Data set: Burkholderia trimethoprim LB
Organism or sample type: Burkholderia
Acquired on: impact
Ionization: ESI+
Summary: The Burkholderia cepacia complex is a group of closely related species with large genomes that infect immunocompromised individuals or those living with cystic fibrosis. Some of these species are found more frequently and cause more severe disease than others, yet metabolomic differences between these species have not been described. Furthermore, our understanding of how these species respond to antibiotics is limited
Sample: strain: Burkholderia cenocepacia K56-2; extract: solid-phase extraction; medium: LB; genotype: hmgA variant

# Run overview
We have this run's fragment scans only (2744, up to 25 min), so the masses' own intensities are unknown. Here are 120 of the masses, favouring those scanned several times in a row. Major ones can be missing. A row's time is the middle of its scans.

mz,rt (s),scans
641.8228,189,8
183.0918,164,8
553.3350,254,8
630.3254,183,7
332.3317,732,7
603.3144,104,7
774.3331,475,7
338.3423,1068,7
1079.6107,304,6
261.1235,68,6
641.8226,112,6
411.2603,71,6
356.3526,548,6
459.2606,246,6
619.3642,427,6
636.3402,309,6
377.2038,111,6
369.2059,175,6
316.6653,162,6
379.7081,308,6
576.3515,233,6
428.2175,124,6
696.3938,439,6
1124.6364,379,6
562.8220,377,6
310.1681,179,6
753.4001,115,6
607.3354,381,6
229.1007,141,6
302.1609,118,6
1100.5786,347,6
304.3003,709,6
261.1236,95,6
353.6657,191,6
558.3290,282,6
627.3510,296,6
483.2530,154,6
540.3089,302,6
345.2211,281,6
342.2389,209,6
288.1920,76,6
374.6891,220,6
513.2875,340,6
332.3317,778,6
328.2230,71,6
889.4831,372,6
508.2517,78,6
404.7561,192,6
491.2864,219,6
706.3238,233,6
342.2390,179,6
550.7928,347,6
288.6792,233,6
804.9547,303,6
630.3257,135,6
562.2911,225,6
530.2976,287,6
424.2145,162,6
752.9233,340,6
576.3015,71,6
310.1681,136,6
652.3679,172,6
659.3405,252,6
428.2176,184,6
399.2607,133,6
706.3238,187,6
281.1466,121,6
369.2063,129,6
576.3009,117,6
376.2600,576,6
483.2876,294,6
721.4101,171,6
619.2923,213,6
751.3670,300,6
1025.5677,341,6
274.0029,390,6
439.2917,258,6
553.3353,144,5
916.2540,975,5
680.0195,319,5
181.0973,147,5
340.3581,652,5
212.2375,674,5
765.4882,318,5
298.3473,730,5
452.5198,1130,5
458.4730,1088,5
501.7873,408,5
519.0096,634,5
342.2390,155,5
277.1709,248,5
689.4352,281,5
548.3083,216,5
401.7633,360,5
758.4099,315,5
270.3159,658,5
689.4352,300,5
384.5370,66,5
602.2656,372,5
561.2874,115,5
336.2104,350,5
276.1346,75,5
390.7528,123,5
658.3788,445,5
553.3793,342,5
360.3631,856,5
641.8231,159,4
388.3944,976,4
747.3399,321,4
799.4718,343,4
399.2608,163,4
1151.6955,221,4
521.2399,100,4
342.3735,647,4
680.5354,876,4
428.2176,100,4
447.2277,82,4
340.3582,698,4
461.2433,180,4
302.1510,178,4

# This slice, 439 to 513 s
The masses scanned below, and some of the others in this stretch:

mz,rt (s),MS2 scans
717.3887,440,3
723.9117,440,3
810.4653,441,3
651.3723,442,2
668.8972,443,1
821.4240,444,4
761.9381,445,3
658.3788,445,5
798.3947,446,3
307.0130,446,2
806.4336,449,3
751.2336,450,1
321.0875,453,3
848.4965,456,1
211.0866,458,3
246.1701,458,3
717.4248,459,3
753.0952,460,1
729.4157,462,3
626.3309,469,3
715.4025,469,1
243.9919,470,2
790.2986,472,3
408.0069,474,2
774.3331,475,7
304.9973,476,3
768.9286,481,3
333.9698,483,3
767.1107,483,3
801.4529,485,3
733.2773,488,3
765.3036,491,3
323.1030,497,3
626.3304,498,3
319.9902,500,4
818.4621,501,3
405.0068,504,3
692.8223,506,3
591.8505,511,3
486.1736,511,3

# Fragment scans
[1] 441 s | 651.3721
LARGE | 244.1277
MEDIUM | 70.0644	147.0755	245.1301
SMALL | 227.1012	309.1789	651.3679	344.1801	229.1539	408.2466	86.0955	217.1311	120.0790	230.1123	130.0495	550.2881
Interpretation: Ion formula probably C31H51N6O9+. (p = 0.77).
Peaks:
70.0644: C4H8N+
147.0755: C5H11N2O3+
244.1277: C8H16N6O3+•
651.3679: C31H51N6O9+ precursor

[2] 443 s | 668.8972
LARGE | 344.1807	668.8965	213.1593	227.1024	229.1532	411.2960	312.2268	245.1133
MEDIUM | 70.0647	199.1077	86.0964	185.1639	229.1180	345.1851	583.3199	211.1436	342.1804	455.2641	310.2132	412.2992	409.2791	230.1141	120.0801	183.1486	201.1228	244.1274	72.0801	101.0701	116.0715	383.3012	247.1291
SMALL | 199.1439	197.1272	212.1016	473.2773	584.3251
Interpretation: Low-mass fragments fit 86.0964 C5H12N+, 70.0647 C4H8N+. Often a marker: 86.0964 (leucine or isoleucine immonium), 70.0647 (proline immonium); isomers are possible. No confident formula. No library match.

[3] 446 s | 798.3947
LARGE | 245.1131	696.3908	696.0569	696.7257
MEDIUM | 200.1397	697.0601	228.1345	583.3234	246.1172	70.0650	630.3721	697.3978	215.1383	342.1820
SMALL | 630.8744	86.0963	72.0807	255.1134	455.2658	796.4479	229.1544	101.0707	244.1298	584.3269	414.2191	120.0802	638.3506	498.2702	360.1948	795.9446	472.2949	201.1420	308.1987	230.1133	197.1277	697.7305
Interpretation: Low-mass fragments fit 101.0707 C4H9N2O+, 86.0963 C5H12N+, 72.0807 C4H10N+, 70.0650 C4H8N+. No confident formula. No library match.

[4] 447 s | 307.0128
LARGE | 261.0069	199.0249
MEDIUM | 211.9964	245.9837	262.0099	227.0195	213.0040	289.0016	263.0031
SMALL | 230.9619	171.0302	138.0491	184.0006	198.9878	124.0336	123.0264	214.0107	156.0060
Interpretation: Level 2: C11H14O4S3 | [M+H]+ | S(C)c1c(O)c(CC(=O)O)c(SC)c(O)c1SC.
Peaks:
171.0302: C8H11S2+
199.0249: C9H11OS2+
211.9964: C9H8O2S2+•
213.0040: C9H9O2S2+ loss of C2H6O2S
227.0195: C10H11O2S2+ loss of CH4O2S
245.9837: C9H10O2S3+•
261.0069: C10H13O2S3+ loss of CH2O2
289.0016: C11H13O3S3+ loss of H2O

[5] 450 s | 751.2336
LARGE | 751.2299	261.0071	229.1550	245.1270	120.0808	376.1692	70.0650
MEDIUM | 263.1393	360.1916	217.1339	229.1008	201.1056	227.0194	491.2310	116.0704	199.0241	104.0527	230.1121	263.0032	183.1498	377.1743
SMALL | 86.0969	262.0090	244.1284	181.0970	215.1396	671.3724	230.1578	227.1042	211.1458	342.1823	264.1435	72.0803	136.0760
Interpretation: Low-mass fragments fit 136.0760 C8H10NO+, 116.0704 C5H10NO2+, 72.0803 C4H10N+, 70.0650 C4H8N+. Often a marker: 70.0650 (proline immonium); isomers are possible. No confident formula. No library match.

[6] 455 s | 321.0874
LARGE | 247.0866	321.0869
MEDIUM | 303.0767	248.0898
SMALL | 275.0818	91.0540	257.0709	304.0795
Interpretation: Ion C18H13N2O4+, likely [M+H]+ of C18H12N2O4; structure open. (p = 0.73).
Peaks:
91.0540: C7H7+
247.0866: C16H11N2O+ loss of C2H2O3
257.0709: C17H9N2O+ loss of CH2O2 + H2O
275.0818: C17H11N2O2+ loss of CH2O2
303.0767: C18H11N2O3+ loss of H2O
321.0869: C18H13N2O4+ precursor

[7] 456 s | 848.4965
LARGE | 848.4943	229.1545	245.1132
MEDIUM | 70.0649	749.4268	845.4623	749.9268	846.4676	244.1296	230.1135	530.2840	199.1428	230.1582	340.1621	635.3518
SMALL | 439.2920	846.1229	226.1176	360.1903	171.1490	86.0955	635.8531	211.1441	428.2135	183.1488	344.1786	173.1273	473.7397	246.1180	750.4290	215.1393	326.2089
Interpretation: Low-mass fragments fit 171.1490 C9H19N2O+, 70.0649 C4H8N+. Often a marker: 70.0649 (proline immonium); isomers are possible. No confident formula. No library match.

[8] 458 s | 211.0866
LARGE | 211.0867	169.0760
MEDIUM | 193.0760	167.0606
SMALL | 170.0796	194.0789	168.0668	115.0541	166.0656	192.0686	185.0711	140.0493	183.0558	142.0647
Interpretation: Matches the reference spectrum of 1-acetyl beta carboline. Formula C13H10N2O, ion [M+H]+, structure c1cccc2c1[nH]c1c(C(C)=O)nccc12.
Peaks:
166.0656: C12H8N+ loss of CH3NO
167.0606: C11H7N2+ loss of C2H4O
169.0760: C11H9N2+ loss of C2H2O
185.0711: C11H9N2O+ loss of C2H2
193.0760: C13H9N2+ loss of H2O
211.0867: C13H11N2O+ precursor

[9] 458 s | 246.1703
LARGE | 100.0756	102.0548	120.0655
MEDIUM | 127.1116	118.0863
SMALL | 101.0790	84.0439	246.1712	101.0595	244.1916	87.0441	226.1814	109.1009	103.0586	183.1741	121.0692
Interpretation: Composition C12H24NO4+; not identified further. (p = 1.00).
Peaks:
84.0439: C4H6NO+
87.0441: C4H7O2+
100.0756: C5H10NO+
101.0595: C5H9O2+
102.0548: C4H8NO2+
118.0863: C5H12NO2+
127.1116: C8H15O+
246.1712: C12H24NO4+ precursor

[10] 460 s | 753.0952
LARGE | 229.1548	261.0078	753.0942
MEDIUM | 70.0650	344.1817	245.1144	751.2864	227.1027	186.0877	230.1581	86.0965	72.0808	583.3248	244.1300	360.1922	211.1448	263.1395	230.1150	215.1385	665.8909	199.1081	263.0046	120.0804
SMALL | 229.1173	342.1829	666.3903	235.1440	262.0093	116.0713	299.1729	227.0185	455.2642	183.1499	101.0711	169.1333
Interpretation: Low-mass fragments fit 169.1333 C9H17N2O+, 101.0711 C4H9N2O+, 86.0965 C5H12N+, 72.0808 C4H10N+, 70.0650 C4H8N+. Often a marker: 70.0650 (proline immonium); isomers are possible. No confident formula. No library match.

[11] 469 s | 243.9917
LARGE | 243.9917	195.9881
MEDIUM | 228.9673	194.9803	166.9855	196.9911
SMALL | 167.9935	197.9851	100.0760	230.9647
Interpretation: Ion C9H10NOS3+, likely [M+H]+ of C9H9NOS3; structure open. (p = 0.98).
Ranked candidates for C9H9NOS3 [M+H]+:
CSc1c(O)cc2scnc2c1SC (in silico): 0.07
CSc1nc2ccc(O)c(SC)c2s1 (in silico): 0.04
not listed: 0.89
Peaks:
166.9855: C7H5NS2+•
167.9935: C7H6NS2+ loss of C2H4OS
194.9803: C8H5NOS2+•
195.9881: C8H6NOS2+ loss of CH4S
228.9673: C8H7NOS3+•
243.9917: C9H10NOS3+ precursor

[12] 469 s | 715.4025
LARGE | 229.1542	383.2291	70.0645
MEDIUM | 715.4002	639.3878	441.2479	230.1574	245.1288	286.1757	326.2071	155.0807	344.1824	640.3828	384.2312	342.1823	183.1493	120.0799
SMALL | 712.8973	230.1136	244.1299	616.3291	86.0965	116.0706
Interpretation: Ion formula probably C36H55N6O9+. (p = 0.65).
Peaks:
70.0645: C4H8N+
86.0965: C5H12N+
116.0706: C5H10NO2+
155.0807: C7H11N2O2+
229.1542: C11H21N2O3+
230.1136: C9H16N3O4+
245.1288: C14H17N2O2+
286.1757: C13H24N3O4+
326.2071: C16H28N3O4+
383.2291: C18H31N4O5+
715.4002: C36H55N6O9+ precursor

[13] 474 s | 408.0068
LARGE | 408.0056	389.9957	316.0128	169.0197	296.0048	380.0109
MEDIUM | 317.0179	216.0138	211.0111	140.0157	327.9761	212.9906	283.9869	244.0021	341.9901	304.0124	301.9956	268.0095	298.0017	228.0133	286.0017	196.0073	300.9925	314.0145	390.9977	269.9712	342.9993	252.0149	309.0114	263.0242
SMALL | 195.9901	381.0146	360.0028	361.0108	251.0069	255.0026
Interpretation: Neutral losses: H2O to 389.9957, CO to 380.0109, CH4S to 360.0028. No confident formula. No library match.

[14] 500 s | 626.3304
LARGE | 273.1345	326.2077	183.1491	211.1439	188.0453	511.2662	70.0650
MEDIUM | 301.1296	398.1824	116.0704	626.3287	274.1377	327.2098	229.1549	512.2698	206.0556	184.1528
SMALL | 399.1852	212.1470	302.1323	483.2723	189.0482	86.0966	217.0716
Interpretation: Ion C31H44N7O7+, likely [M+H]+ of C31H43N7O7; structure open. (p = 0.93).
Peaks:
70.0650: C4H8N+
116.0704: C5H10NO2+
188.0453: C9H6N3O2+
206.0556: C9H8N3O3+
211.1439: C11H19N2O2+
229.1549: C11H21N2O3+
273.1345: C14H17N4O2+
301.1296: C15H17N4O3+
398.1824: C20H24N5O4+
511.2662: C26H35N6O5+
626.3287: C31H44N7O7+ precursor

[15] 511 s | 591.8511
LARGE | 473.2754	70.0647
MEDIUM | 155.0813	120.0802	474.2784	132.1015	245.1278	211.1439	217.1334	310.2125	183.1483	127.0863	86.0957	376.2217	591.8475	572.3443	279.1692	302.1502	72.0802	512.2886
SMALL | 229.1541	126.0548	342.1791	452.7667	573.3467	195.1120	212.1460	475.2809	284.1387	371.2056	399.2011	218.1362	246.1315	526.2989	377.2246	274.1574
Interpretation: Low-mass fragments fit 155.0813 C7H11N2O2+, 132.1015 C6H14NO2+, 127.0863 C6H11N2O+, 126.0548 C6H8NO2+, 70.0647 C4H8N+. Often a marker: 70.0647 (proline immonium); isomers are possible. No confident formula. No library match.

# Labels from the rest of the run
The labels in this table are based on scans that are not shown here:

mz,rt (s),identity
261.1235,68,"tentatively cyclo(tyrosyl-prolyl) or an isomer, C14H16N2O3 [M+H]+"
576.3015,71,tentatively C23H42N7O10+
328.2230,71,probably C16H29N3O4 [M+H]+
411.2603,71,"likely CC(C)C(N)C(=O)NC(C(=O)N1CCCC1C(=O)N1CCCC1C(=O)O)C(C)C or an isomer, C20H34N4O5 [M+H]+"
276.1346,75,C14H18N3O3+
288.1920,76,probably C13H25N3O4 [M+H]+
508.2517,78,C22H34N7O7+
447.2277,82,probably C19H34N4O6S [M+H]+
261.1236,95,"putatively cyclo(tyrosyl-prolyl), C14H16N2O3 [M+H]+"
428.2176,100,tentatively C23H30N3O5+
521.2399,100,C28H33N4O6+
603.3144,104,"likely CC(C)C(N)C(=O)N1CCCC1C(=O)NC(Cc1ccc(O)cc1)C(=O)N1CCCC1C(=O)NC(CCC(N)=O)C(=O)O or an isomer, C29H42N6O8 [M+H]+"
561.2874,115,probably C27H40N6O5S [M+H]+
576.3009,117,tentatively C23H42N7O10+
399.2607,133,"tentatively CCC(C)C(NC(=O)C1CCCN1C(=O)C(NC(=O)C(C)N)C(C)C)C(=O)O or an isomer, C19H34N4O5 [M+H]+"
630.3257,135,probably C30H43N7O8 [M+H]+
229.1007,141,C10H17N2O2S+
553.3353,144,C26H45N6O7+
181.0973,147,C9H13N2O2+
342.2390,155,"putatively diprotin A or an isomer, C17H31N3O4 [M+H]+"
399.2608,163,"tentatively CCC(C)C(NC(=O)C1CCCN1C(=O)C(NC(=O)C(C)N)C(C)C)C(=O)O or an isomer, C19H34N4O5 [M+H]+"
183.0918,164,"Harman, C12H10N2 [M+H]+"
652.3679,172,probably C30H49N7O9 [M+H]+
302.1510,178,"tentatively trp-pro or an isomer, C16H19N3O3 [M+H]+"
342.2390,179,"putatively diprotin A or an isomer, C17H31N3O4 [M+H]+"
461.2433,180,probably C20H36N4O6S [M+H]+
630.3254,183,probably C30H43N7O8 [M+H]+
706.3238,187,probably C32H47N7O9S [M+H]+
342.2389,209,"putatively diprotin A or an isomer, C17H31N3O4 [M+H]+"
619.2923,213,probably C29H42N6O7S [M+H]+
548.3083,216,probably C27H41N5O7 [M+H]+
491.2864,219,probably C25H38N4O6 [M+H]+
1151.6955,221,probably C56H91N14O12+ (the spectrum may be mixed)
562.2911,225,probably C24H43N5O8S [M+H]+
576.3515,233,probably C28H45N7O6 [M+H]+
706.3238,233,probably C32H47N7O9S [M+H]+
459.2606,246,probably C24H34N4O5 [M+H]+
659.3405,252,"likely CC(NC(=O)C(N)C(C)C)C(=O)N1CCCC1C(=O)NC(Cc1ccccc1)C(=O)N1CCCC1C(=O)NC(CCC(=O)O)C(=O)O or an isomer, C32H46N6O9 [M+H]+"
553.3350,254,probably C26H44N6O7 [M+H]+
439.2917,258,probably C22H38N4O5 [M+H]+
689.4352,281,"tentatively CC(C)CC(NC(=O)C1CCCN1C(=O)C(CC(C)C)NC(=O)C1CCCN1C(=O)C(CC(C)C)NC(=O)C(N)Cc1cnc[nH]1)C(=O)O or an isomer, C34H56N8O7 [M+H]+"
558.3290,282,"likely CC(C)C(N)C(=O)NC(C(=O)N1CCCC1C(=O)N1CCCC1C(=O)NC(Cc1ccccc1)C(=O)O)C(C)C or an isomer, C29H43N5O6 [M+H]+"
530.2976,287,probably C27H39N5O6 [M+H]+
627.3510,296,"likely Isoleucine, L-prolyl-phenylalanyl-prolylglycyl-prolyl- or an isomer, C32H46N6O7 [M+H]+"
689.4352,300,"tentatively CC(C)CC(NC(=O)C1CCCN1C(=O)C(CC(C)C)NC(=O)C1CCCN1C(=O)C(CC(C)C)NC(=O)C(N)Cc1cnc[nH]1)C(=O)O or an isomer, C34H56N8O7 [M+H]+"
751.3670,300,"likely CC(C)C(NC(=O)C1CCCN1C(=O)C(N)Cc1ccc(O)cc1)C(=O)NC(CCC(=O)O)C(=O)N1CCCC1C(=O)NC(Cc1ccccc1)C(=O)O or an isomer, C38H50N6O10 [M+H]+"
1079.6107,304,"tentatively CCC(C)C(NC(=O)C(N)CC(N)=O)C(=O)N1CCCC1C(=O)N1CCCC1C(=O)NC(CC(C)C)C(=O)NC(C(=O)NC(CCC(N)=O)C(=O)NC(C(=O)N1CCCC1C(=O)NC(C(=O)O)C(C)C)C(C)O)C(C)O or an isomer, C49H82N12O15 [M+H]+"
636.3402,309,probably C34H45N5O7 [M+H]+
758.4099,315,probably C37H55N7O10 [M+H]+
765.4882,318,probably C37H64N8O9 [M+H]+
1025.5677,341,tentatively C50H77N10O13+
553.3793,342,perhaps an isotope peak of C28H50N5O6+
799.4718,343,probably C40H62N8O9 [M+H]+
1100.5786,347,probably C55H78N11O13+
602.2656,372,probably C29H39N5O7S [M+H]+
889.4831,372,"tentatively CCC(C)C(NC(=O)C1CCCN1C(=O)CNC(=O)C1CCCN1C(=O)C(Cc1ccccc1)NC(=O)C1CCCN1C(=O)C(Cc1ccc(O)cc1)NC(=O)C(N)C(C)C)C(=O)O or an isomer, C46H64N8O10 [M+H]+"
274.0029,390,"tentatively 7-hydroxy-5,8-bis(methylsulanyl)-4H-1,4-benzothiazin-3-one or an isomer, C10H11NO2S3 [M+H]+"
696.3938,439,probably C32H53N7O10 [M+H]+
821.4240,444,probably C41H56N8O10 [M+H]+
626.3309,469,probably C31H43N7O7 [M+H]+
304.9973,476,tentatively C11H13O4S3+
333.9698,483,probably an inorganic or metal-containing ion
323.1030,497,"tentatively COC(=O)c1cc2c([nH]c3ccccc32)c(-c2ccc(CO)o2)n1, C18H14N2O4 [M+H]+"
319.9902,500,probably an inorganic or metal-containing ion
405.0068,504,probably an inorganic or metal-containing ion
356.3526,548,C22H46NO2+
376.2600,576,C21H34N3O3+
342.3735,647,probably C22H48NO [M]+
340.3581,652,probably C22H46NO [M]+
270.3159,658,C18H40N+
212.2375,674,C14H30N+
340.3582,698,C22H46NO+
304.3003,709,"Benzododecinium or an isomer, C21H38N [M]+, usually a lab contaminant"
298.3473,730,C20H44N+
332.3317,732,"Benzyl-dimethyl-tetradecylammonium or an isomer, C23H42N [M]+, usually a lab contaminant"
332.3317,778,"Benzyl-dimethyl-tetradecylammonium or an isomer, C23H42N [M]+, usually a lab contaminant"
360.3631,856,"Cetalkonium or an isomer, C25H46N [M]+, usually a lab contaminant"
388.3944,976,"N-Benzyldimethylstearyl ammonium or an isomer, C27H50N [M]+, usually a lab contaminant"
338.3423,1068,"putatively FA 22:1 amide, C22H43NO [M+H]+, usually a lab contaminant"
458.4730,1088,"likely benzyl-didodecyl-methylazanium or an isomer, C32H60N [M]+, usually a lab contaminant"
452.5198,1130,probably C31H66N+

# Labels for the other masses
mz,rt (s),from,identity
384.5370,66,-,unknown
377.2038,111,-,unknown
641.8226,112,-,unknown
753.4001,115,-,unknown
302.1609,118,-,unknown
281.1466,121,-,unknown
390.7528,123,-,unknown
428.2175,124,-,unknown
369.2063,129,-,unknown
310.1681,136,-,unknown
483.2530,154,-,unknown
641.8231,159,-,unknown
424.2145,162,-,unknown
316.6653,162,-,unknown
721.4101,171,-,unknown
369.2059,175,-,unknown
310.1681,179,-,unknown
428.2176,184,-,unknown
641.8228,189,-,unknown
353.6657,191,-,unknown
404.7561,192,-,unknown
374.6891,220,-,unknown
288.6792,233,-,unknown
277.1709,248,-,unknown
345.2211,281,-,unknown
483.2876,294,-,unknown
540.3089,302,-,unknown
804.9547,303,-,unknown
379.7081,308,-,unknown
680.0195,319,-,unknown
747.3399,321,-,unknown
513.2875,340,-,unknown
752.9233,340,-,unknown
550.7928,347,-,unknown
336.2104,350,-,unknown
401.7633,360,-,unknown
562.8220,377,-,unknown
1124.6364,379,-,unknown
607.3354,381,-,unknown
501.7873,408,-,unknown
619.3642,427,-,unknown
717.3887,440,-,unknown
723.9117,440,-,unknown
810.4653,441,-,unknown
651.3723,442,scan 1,tentatively C31H51N6O9+
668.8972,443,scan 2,unknown
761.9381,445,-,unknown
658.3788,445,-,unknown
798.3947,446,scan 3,unknown
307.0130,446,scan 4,"putatively CSc1c(O)c(SC)c(SC)c(O)c1CC(=O)O, C11H14O4S3 [M+H]+"
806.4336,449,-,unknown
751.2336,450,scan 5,unknown
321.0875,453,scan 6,probably C18H12N2O4 [M+H]+
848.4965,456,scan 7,unknown
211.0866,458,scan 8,"putatively 1-acetyl beta carboline, C13H10N2O [M+H]+"
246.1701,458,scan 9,C12H24NO4+
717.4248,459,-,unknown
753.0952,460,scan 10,unknown
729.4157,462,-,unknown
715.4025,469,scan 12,tentatively C36H55N6O9+
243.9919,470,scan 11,probably C9H9NOS3 [M+H]+
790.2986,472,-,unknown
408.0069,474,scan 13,unknown
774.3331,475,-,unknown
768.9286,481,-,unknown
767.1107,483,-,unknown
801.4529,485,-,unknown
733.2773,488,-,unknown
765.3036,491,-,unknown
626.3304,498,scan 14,probably C31H43N7O7 [M+H]+
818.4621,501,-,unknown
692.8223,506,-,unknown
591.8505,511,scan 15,unknown
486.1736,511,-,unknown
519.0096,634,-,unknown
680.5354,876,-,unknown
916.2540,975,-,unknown